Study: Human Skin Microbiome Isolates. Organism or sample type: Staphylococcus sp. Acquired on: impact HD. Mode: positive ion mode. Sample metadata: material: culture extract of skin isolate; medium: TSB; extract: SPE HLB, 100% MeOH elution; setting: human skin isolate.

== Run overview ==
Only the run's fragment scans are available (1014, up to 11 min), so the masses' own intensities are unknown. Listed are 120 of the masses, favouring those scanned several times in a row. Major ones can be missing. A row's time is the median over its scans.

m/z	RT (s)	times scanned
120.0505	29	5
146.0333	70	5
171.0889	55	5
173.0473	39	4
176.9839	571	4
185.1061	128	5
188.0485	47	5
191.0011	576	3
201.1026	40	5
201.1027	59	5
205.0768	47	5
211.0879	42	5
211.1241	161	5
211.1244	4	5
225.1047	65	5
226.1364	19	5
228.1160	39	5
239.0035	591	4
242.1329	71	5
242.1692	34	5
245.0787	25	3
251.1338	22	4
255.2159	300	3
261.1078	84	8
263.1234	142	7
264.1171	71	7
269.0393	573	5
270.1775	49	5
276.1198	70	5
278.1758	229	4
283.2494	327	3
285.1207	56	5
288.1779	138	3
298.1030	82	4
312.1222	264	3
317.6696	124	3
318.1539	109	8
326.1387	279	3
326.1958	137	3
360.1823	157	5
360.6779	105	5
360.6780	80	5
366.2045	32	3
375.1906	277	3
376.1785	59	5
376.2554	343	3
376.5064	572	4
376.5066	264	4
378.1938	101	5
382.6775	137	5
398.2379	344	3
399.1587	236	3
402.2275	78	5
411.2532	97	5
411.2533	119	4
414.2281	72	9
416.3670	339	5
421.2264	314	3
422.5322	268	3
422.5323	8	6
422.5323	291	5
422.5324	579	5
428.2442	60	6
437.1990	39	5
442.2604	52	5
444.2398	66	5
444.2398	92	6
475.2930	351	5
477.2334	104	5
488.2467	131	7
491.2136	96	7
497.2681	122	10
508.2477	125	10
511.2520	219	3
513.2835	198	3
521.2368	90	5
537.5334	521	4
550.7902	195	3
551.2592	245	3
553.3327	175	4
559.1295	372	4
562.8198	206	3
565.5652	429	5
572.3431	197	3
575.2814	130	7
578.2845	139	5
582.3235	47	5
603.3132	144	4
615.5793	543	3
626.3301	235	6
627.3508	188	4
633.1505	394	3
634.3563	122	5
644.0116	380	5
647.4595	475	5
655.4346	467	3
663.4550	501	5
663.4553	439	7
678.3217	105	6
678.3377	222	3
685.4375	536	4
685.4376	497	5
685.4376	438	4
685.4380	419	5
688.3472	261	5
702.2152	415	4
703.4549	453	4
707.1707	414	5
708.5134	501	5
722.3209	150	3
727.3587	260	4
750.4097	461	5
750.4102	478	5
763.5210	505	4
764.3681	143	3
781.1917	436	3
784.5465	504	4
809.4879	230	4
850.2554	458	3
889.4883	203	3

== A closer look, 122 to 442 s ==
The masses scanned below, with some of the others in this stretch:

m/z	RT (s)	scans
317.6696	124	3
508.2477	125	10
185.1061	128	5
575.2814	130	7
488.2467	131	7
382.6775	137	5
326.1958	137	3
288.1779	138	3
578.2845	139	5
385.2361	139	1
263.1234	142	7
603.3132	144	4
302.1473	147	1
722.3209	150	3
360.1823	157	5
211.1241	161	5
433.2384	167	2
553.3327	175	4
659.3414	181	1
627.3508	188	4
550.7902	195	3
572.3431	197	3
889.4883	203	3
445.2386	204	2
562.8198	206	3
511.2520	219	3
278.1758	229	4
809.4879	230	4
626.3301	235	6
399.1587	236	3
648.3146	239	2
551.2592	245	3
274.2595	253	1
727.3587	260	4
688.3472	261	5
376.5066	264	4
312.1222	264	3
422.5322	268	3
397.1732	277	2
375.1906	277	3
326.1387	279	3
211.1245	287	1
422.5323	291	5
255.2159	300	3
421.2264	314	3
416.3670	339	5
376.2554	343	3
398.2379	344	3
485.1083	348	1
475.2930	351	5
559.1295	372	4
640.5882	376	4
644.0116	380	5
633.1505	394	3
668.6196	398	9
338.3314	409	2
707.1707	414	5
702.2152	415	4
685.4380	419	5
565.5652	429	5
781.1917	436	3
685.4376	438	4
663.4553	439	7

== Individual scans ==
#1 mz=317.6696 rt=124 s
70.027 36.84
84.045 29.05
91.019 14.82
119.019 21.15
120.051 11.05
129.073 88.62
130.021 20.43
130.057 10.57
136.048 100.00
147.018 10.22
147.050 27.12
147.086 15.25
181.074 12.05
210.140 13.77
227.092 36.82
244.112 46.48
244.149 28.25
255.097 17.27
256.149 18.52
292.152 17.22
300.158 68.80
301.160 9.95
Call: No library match. Formula: undetermined. Fragments with one fitting formula: 84.045 C4H6NO+.

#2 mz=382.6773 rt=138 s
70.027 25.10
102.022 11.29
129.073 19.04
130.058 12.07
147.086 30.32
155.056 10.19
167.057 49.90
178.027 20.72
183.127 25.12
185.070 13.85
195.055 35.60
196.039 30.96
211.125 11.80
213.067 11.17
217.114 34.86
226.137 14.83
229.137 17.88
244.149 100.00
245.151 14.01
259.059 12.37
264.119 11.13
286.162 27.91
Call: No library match. Formula: undetermined.

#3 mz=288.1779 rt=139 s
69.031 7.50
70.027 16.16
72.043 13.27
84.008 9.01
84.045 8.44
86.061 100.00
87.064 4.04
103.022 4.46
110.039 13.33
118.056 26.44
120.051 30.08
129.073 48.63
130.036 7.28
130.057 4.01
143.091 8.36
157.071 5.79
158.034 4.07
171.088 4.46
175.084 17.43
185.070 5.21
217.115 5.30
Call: Probably not a sample metabolite as such: magnesium adduct ion, MgC11H26N3O4+. (p = 0.55)

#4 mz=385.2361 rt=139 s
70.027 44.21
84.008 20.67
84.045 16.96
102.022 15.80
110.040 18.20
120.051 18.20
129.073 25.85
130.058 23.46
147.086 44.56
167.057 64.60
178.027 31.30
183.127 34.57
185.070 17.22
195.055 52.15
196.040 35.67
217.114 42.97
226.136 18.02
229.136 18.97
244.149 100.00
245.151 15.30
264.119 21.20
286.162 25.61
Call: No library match. Formula: undetermined. Fragments with one fitting formula: 84.045 C4H6NO+, 84.008 C3H2NO2+.

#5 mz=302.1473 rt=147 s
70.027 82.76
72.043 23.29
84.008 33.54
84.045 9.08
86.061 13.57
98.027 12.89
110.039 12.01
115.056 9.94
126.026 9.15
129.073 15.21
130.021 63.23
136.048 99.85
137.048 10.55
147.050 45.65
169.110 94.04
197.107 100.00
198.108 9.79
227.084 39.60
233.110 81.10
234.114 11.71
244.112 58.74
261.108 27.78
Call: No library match. Formula: undetermined. Fragments with one fitting formula: 84.045 C4H6NO+, 84.008 C3H2NO2+.

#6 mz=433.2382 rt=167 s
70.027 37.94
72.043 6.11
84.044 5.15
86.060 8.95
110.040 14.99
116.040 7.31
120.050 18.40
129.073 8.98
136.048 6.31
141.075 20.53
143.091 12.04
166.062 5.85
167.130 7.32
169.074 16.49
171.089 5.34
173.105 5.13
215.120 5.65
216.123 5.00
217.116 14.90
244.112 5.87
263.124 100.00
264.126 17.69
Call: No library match. Formula: undetermined. Fragments with one fitting formula: 86.060 C4H8NO+, 84.044 C4H6NO+.

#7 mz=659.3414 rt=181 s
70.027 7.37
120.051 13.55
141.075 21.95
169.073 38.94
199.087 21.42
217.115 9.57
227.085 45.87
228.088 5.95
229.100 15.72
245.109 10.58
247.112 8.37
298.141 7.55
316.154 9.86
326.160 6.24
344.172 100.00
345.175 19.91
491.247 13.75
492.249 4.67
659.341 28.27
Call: Ion formula probably C32H47N6O9+. This spectrum alone may not be enough to confirm it. (p = 0.74).
Candidates for C32H46N6O9 [M+H]+, with the chance of each: CC(N)C(=O)N1CCCC1C(=O)NC(Cc1ccccc1)C(=O)N1CCCC1C(=O)NC(CCC(=O)O)C(=O)NC(C(=O)O)C(C)C (in silico) 15%; not listed 85%
Annotated peaks: 169.073 C8H11NO3+•; 199.087 C12H11N2O+; 227.085 C18H11+; 229.100 C18H13+; 245.109 C5H17N4O7+; 247.112 C18H15O+; 316.154 C18H22NO4+; 491.247 C19H35N6O9+; 659.341 C32H47N6O9+ precursor

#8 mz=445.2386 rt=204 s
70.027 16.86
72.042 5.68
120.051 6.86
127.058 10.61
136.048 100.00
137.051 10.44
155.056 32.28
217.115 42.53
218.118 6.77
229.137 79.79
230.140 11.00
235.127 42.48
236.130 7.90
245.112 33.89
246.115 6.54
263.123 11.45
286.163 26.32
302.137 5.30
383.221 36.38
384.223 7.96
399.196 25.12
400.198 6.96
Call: Probably not a sample metabolite as such: magnesium adduct ion, MgC17H38N2O8Na+. (p = 0.53)

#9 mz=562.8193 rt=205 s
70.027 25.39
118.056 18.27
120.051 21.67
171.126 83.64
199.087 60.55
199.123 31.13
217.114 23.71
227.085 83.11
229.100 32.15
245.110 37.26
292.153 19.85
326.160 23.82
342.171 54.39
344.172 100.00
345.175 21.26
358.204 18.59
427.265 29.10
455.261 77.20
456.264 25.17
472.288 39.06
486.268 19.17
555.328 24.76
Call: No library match. Formula: undetermined.

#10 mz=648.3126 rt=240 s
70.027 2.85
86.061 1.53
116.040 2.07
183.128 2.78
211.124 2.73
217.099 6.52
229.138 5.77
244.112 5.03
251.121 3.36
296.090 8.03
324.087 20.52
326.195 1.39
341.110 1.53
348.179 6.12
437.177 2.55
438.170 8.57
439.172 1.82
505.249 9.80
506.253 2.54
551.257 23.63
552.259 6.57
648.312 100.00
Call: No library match. Formula: undetermined. Fragments with one fitting formula: 86.061 C4H8NO+.

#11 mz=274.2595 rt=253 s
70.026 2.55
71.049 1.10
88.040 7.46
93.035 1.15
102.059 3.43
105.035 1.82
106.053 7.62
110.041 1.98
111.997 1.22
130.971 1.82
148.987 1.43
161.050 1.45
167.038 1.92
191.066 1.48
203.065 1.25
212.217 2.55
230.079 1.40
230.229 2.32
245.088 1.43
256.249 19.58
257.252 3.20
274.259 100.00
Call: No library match. Formula: undetermined. Precursor loses H2O to 256.249. Fragments with one fitting formula: 71.049 C4H7O+.

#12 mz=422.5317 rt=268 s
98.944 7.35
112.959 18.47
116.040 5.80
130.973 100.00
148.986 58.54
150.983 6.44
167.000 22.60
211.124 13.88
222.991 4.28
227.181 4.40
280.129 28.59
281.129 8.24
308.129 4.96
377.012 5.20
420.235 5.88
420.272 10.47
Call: Reads as inorganic or metal-containing ion. A better scan would help confirm this. (p = 0.78)

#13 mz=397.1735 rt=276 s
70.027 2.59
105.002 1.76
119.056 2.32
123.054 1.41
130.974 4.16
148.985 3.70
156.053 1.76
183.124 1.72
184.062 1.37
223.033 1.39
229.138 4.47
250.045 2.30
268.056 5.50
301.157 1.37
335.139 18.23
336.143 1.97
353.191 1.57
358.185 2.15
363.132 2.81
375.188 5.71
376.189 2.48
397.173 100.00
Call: Ion formula probably C20H26N2NaO5+. A better scan would help confirm this.

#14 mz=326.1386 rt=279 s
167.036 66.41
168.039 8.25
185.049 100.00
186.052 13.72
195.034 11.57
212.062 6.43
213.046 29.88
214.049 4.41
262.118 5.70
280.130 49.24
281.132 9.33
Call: Likely formula C19H19NO4 ([M+H]+, ion C19H20NO4+).

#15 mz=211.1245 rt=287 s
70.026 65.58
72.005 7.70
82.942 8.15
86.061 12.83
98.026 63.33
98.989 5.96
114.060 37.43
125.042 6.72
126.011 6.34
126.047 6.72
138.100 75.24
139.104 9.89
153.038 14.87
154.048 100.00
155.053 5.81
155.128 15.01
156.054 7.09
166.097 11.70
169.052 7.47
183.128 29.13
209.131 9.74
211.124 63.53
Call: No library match. Formula: undetermined.

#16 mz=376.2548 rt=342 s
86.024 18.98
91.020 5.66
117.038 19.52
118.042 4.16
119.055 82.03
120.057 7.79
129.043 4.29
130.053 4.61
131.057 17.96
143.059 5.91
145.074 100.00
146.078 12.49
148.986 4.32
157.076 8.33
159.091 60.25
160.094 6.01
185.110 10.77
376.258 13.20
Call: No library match. Formula: undetermined. Fragments with one fitting formula: 159.091 C10H11N2+, 157.076 C10H9N2+, 86.024 C3H4NO2+.

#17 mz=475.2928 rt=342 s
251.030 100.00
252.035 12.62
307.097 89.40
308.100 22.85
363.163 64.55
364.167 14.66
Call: Ion formula probably C26H35N8O+. Another ion of the same compound would help confirm this. Much of the strong signal is not assigned to this ion.

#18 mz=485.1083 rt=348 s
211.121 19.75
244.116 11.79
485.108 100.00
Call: Reads as siloxane background ion. A better scan would help confirm this. (p = 0.93)

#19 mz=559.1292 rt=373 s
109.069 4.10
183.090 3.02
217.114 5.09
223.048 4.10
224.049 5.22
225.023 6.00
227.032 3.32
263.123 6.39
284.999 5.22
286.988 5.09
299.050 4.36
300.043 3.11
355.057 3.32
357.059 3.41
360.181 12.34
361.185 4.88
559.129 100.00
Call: Ion formula probably C26H25ClN6NaO3S+. A better scan would help confirm this. (p = 0.69).
Candidates for C26H25ClN6O3S [M+Na]+, with the chance of each: N#CCCN(C1CCCC1)S(=O)(=O)c1ccc(Nc2ncc3c(n2)-c2ccc(Cl)cc2NC(=O)C3)cc1 8%; [C-]#[N+]CCN(C1CCCC1)S(=O)(=O)c1ccc(Nc2ncc3c(n2)-c2ccc(Cl)cc2NC(=O)C3)cc1 3%; not listed 89%

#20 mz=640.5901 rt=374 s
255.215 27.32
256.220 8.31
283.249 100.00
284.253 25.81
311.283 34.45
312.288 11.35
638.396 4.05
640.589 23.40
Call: Ion formula probably C39H78NO5+.

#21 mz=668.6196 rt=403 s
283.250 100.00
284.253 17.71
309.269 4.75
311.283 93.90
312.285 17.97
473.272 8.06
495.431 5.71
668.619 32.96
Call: Ion formula probably C41H82NO5+. This spectrum alone may not be enough to confirm it. (p = 0.71)

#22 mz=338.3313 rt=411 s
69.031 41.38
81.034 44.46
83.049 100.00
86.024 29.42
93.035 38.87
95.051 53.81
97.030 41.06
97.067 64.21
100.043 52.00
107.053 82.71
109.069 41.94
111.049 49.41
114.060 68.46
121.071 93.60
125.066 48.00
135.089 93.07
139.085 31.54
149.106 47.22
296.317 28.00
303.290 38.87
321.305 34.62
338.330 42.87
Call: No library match. Formula: undetermined. Precursor loses NH3 to 321.305. Fragments with one fitting formula: 83.049 C5H7O+, 81.034 C5H5O+.

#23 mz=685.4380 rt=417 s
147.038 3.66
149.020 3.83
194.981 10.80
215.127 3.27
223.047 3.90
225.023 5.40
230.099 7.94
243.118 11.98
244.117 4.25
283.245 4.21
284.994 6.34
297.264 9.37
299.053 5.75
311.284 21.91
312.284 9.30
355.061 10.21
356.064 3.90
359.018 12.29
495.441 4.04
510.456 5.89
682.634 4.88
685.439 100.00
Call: Ion formula C42H63NaO4P+; adduct and structure open. Another ion of the same compound would help confirm this.

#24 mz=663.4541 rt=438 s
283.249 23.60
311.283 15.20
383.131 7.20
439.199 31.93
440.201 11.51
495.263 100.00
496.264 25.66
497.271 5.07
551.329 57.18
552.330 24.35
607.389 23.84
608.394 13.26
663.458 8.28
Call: Ion formula C42H64O4P+; adduct and structure open. A better scan would help confirm this.

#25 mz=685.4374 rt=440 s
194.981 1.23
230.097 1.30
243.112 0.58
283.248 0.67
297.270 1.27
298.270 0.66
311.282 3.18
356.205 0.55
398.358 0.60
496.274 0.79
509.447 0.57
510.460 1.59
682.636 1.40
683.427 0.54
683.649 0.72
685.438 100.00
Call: Ion formula probably C37H67O7P2+. A better scan would help confirm this.

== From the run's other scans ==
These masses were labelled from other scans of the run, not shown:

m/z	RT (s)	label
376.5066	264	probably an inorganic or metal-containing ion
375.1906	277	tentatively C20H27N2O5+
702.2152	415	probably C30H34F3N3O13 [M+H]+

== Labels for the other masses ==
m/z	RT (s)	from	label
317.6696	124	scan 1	unknown
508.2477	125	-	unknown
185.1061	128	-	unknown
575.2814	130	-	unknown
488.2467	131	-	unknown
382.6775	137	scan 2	unknown
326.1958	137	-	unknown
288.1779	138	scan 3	probably a magnesium adduct ion
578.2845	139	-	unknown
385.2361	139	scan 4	unknown
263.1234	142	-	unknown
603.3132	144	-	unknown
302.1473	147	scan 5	unknown
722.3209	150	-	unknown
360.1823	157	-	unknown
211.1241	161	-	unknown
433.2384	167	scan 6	unknown
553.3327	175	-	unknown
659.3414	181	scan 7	tentatively C32H47N6O9+
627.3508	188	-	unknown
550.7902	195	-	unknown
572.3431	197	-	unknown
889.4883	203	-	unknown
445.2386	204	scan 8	probably a magnesium adduct ion
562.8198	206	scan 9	unknown
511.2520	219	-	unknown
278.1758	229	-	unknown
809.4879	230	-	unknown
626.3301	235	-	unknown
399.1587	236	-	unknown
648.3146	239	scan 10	unknown
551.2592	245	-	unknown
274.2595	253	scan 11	unknown
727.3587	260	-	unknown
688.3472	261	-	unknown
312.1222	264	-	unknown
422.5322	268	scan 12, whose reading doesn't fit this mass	unknown
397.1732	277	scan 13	tentatively C20H26N2NaO5+
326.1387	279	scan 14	probably C19H19NO4 [M+H]+
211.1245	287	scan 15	unknown
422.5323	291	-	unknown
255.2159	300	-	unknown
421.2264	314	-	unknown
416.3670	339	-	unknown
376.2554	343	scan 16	unknown
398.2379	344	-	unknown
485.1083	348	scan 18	probably a siloxane background ion
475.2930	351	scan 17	tentatively C26H35N8O+ (the spectrum may be mixed)
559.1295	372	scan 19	tentatively C26H25ClN6NaO3S+
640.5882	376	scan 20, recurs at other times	tentatively C39H78NO5+ (perhaps background, or a peak's tail)
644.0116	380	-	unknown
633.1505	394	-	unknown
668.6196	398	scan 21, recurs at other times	tentatively C41H82NO5+ (perhaps background, or a peak's tail)
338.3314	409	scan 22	unknown
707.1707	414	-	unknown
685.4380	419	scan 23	probably C42H63NaO4P+
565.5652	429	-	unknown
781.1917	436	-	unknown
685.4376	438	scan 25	tentatively C37H67O7P2+
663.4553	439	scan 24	probably C42H64O4P+